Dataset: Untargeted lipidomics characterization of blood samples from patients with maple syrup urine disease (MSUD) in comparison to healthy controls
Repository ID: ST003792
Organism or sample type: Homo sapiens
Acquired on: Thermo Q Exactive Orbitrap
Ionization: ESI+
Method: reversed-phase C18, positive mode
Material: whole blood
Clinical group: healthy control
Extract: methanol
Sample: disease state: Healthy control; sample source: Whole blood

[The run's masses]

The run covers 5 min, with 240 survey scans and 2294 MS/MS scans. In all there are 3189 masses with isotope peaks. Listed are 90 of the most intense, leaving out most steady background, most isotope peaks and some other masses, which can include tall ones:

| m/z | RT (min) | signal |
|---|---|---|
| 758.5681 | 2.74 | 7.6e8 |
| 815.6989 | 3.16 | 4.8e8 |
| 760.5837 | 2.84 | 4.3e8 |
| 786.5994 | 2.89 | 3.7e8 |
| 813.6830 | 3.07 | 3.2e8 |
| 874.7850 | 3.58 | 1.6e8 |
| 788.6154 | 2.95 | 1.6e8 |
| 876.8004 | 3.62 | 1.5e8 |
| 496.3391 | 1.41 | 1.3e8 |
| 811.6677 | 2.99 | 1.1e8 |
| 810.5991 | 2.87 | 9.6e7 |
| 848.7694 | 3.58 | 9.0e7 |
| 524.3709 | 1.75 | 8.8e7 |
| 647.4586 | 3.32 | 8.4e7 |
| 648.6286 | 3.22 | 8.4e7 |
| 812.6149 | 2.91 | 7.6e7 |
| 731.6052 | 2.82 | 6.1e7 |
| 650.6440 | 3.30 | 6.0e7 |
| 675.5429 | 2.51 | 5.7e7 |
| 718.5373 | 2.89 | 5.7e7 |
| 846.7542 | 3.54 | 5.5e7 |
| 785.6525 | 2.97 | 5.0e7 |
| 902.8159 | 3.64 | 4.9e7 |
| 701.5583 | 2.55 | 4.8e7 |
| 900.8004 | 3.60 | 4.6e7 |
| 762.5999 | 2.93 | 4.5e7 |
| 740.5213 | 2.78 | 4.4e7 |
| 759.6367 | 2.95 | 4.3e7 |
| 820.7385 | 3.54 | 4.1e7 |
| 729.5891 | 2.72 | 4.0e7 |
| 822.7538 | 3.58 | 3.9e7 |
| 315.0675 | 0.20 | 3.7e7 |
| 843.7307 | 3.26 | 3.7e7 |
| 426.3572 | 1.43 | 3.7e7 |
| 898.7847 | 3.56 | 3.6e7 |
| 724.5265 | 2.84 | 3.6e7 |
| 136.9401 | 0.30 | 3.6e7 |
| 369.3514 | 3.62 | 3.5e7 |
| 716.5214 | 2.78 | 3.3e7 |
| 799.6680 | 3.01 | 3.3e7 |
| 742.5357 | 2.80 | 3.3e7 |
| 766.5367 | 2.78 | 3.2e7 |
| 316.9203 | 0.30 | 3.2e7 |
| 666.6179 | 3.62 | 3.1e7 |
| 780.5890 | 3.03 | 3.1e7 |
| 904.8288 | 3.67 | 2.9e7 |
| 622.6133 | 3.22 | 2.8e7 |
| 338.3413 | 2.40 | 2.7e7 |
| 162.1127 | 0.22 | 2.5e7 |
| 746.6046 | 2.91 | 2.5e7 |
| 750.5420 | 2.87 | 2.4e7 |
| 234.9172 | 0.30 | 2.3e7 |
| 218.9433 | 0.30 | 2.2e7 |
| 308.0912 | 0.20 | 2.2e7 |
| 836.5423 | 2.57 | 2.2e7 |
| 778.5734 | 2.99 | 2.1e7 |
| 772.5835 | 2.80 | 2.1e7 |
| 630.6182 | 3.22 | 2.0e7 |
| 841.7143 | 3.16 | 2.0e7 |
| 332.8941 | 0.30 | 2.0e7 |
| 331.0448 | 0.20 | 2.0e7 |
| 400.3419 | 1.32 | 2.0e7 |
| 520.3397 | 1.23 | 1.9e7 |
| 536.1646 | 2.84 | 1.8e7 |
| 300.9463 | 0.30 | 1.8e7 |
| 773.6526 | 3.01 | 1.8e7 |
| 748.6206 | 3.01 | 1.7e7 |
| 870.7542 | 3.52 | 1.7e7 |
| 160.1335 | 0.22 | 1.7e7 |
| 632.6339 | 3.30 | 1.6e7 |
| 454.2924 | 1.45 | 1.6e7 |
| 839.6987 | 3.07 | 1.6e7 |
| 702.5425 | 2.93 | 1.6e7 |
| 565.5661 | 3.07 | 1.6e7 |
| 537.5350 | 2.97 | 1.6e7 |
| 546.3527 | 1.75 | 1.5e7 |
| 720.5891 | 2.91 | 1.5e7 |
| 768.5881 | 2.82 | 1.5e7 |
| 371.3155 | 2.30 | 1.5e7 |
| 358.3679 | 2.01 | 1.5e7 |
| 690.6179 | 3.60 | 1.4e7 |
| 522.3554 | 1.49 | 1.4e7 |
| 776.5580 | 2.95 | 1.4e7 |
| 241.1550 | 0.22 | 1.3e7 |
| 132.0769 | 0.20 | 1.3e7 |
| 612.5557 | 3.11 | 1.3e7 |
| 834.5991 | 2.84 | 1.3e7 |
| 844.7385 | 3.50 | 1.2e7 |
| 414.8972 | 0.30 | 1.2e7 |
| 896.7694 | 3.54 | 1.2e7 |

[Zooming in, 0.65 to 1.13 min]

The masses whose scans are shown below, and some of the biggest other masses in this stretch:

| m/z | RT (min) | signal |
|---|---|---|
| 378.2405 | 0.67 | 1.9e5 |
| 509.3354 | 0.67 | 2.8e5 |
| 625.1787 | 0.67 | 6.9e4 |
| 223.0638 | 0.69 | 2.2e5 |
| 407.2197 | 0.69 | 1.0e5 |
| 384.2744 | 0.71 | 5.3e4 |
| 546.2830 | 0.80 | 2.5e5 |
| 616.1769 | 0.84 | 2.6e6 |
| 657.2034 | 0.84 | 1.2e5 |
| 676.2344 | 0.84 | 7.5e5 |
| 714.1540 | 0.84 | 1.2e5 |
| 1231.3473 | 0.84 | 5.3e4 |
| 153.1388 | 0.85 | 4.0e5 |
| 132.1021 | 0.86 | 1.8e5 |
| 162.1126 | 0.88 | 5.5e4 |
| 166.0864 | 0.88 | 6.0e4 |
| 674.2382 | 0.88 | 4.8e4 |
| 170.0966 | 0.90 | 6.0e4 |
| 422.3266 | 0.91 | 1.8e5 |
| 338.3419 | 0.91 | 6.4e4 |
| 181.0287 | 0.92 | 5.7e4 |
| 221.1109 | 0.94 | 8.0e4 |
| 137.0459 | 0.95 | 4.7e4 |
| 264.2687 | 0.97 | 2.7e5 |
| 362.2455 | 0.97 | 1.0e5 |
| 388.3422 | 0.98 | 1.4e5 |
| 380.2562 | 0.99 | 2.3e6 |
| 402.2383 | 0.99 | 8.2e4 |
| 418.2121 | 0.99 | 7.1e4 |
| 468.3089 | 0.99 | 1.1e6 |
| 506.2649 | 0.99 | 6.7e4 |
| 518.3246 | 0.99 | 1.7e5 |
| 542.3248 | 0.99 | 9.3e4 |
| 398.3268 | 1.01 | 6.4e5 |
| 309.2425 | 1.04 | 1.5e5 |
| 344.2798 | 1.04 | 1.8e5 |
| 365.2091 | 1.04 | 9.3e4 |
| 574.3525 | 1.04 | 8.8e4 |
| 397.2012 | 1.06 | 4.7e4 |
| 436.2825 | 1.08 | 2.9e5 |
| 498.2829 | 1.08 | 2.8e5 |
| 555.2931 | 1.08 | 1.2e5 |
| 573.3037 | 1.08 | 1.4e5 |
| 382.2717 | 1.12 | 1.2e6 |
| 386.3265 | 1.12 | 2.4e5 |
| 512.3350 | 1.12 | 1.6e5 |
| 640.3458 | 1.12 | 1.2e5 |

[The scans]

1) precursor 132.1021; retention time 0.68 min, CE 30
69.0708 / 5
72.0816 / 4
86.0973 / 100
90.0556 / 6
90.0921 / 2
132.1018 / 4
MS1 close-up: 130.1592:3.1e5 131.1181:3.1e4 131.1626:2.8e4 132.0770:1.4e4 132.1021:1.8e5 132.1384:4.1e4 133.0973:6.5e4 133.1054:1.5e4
Ion C6H14NO2+, likely [M+H]+ of C6H13NO2; structure open. Estimated probability 0.98. Likely class: Carboxylic acids and derivatives.
Peak formulas, by exact mass: 69.0708 C5H9+ (CH5NO2 lost) | 86.0973 C5H12N+ (CH2O2 lost) | 90.0556 C3H8NO2+ (C3H6 lost) | 132.1018 C6H14NO2+ precursor
Possible structures for C6H13NO2 [M+H]+ (probability): 0.27 Leucine, CC(C)CC(N)C(=O)O | 0.15 Isoleucine, CCC(C)C(N)C(=O)O | 0.58 not listed

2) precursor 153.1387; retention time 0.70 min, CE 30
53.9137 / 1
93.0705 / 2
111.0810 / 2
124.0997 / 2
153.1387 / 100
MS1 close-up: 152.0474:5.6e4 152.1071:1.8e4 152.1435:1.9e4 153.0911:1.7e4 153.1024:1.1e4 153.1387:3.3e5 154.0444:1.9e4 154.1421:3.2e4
Ion formula probably C9H17N2+. Estimated probability 0.87.
Peak formulas, by exact mass: 93.0705 C7H9+ (C2H8N2 lost) | 153.1387 C9H17N2+ precursor

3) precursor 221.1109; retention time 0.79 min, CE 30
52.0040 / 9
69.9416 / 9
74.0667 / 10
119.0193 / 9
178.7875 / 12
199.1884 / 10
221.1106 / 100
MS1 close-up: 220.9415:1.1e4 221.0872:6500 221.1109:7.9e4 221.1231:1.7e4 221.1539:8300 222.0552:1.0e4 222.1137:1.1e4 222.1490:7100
Ion formula probably C12H17N2S+. This scan alone may not settle the call.

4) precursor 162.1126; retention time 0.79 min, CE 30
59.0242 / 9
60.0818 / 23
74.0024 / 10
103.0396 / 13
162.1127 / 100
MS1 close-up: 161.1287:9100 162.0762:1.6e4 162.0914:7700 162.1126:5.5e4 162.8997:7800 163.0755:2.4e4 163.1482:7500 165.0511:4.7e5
Composition C7H16NO3+; not identified further. Estimated probability 1.00.
Peak formulas, by exact mass: 60.0818 C3H10N+ | 103.0396 C4H7O3+ (C3H9N lost) | 162.1127 C7H16NO3+ precursor

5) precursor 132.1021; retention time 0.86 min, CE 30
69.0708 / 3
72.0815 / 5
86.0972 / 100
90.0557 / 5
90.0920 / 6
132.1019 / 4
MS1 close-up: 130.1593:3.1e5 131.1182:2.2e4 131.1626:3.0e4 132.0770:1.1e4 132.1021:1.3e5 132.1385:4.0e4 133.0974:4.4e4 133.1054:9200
Ion C6H14NO2+, likely [M+H]+ of C6H13NO2; structure open. Estimated probability 0.99. Likely class: Carboxylic acids and derivatives.
Peak formulas, by exact mass: 72.0815 C4H10N+ (C2H4O2 lost) | 86.0972 C5H12N+ (CH2O2 lost) | 90.0557 C3H8NO2+ (C3H6 lost) | 90.0920 C4H12NO+ (C2H2O lost) | 132.1019 C6H14NO2+ precursor
Possible structures for C6H13NO2 [M+H]+ (probability): 0.27 Leucine, CC(C)CC(N)C(=O)O | 0.15 Isoleucine, CCC(C)C(N)C(=O)O | 0.58 not listed

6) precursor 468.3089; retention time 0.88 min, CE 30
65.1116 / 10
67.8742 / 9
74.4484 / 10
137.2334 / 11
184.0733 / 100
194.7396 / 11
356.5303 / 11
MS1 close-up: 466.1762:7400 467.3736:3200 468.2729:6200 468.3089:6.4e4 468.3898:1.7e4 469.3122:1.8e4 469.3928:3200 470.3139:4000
Composition C22H47NO7P+; not identified further. Estimated probability 0.98. Likely class: Glycerophospholipids. This scan alone may not settle the call.

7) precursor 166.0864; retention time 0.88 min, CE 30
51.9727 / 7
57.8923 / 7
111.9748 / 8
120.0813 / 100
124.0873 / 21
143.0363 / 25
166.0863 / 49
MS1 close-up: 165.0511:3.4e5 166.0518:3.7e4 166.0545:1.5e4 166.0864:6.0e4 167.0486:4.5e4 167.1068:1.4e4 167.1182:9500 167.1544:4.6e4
Ion C9H12NO2+, likely [M+H]+ of C9H11NO2; structure open. This scan alone may not settle the call. Estimated probability 0.73. The spectrum may be mixed.
Peak formulas, by exact mass: 120.0813 C8H10N+ (CH2O2 lost) | 166.0863 C9H12NO2+ precursor
Possible structures for C9H11NO2 [M+H]+ (probability): 0.25 Phenylalanine, NC(Cc1ccccc1)C(=O)O | 0.75 not listed

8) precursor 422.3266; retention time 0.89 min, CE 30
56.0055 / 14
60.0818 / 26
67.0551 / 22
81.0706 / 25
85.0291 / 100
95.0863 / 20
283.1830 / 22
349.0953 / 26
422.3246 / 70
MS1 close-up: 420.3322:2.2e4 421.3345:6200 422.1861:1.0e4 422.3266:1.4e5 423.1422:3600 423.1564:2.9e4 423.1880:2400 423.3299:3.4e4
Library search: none. Ranked ion formulas (unconfirmed): C25H44NO4+, score 0.74. Under C25H44NO4+: assigned product ions: 95.0863 C7H11+, 85.0291 C4H5O2+, 81.0706 C6H9+, 67.0551 C5H7+, 60.0818 C3H10N+.

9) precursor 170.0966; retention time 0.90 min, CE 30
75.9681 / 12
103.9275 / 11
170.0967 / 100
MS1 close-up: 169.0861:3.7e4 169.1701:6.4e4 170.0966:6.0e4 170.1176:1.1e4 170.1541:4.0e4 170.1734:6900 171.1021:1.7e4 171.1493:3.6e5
Ion formula probably C12H12N+. This scan alone may not settle the call. The spectrum may be mixed.

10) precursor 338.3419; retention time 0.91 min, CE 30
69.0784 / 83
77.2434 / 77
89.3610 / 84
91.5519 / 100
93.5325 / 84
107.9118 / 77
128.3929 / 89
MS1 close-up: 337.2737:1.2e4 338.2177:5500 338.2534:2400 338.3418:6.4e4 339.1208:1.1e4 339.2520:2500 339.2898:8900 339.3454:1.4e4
Ion formula probably C22H44NO+. This scan alone may not settle the call. Some main peaks are unassigned, so the spectrum may be mixed.

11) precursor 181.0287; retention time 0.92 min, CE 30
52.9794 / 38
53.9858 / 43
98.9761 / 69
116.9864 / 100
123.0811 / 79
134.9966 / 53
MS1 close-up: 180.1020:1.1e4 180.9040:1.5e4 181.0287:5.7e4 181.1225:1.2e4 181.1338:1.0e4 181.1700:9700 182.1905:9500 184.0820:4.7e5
Reads as inorganic or metal-containing ion. Estimated probability 0.80. The spectrum may be mixed.

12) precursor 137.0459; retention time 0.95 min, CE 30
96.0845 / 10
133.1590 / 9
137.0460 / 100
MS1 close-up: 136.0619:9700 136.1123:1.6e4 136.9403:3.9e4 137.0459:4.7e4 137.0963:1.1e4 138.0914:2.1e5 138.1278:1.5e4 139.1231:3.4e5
Ion formula probably C5H5N4O+. Possibly formed in the source. The spectrum may be mixed.

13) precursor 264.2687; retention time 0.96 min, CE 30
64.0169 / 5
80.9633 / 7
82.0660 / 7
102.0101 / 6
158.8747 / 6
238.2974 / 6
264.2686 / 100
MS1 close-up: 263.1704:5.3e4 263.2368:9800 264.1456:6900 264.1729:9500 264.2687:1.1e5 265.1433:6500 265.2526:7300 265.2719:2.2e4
Composition C18H34N+; not identified further. Possibly formed in the source.

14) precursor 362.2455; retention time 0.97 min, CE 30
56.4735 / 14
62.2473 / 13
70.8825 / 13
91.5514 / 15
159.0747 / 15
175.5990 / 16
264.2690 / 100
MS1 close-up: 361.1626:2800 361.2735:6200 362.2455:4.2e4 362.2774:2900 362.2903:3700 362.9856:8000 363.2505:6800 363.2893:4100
Composition C18H37NO4P+; not identified further.

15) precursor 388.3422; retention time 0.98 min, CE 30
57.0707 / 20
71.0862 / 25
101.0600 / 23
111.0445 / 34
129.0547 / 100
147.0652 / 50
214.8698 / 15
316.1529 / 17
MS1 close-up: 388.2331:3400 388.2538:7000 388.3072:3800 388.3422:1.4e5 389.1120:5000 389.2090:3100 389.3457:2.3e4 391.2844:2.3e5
Best structure, with high confidence: Di(2-ethylhexyl) adipate, CCCCC(CC)COC(=O)CCCCC(=O)OCC(CC)CCCC (C22H42O4, [M+NH4]+). Estimated probability 0.92. Likely class: Fatty Acyls.
Peak formulas, by exact mass: 57.0707 C4H9+ | 71.0862 C5H11+ | 101.0600 C5H9O2+ | 111.0445 C6H7O2+ | 129.0547 C6H9O3+ | 147.0652 C6H11O4+
Possible structures for C22H42O4 [M+NH4]+ (probability): 0.92 Di(2-ethylhexyl) adipate, CCCCC(CC)COC(=O)CCCCC(=O)OCC(CC)CCCC | 0.08 not listed

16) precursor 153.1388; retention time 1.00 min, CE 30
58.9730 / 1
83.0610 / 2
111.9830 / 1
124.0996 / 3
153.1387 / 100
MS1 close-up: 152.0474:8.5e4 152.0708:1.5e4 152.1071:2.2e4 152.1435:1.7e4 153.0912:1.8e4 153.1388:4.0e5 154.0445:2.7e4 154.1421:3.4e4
Composition C9H17N2+; not identified further. Estimated probability 0.92.
Peak formulas, by exact mass: 83.0610 C4H7N2+ (C5H10 lost) | 153.1387 C9H17N2+ precursor

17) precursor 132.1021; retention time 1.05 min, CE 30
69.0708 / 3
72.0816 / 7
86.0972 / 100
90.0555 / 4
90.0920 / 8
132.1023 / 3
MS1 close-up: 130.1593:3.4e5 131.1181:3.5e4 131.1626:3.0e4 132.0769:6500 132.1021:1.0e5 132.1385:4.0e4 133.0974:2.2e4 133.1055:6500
Ion C6H14NO2+, likely [M+H]+ of C6H13NO2; structure open. Estimated probability 0.99.
Peak formulas, by exact mass: 72.0816 C4H10N+ (C2H4O2 lost) | 86.0972 C5H12N+ (CH2O2 lost) | 90.0555 C3H8NO2+ (C3H6 lost) | 90.0920 C4H12NO+ (C2H2O lost) | 132.1023 C6H14NO2+ precursor
Possible structures for C6H13NO2 [M+H]+ (probability): 0.27 Leucine, CC(C)CC(N)C(=O)O | 0.15 Isoleucine, CCC(C)C(N)C(=O)O | 0.58 not listed

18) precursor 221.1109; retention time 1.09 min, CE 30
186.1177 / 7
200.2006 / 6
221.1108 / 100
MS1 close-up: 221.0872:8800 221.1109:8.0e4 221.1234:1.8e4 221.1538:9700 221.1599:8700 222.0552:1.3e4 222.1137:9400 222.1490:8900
Composition C12H17N2S+; not identified further. This scan alone may not settle the call.

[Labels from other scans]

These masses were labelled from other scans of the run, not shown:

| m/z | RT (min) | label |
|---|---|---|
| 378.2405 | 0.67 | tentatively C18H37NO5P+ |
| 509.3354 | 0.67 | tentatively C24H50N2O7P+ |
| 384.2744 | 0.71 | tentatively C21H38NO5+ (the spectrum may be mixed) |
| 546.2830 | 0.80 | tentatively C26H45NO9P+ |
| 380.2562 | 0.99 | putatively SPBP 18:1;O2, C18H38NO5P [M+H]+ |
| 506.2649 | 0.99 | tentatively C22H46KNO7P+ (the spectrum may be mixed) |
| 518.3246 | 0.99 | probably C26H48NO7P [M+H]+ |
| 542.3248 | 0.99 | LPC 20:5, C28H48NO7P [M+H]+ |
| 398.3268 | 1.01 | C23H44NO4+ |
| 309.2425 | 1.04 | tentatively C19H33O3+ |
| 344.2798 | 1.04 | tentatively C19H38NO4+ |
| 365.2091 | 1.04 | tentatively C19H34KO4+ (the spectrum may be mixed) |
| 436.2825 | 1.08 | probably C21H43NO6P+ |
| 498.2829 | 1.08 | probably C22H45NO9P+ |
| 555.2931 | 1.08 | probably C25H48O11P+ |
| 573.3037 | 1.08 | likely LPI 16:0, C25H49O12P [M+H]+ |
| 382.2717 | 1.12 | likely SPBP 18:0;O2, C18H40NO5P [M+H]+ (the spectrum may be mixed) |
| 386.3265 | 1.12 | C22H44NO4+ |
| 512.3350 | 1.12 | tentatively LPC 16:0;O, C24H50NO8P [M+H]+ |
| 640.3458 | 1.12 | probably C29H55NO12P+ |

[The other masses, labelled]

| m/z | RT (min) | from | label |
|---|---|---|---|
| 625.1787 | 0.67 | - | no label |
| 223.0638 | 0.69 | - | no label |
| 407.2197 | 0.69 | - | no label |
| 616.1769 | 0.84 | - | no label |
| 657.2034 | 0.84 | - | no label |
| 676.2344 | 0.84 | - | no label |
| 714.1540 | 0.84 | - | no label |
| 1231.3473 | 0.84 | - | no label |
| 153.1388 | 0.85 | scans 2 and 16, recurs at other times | tentatively C9H17N2+ (perhaps background, or a peak's tail) |
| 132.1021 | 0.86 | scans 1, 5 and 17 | probably C6H13NO2 [M+H]+ |
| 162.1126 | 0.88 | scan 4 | C7H16NO3+ |
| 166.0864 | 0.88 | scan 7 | probably C9H11NO2 [M+H]+ (the spectrum may be mixed) |
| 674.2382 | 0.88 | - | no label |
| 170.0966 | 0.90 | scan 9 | tentatively C12H12N+ (the spectrum may be mixed) |
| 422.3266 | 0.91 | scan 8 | no label |
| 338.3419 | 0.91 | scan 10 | tentatively C22H44NO+ (the spectrum may be mixed) |
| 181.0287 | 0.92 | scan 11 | probably an inorganic or metal-containing ion |
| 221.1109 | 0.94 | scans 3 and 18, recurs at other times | tentatively C12H17N2S+ (perhaps background, or a peak's tail) |
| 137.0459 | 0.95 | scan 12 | tentatively C5H5N4O+ (the spectrum may be mixed) |
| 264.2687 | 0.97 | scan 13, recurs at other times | probably C18H34N+ (perhaps background, or a peak's tail) |
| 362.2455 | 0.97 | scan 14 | probably C18H37NO4P+ |
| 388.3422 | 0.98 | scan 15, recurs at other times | Di(2-ethylhexyl) adipate, C22H42O4 [M+NH4]+, usually a lab contaminant (perhaps background, or a peak's tail) |
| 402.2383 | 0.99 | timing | probably [M+Na]+ of the molecule that gives 380.2562 (putatively SPBP 18:1;O2) |
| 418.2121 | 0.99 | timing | probably [M+K]+ of the molecule that gives 380.2562 (putatively SPBP 18:1;O2) |
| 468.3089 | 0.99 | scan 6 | probably C22H47NO7P+ |
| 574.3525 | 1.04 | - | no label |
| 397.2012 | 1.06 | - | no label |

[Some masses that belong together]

- At 0.99 min, 3 masses probably come from one molecule, putatively SPBP 18:1;O2 (C18H38NO5P): 380.2562 [M+H]+, 402.2383 [M+Na]+ and 418.2121 [M+K]+.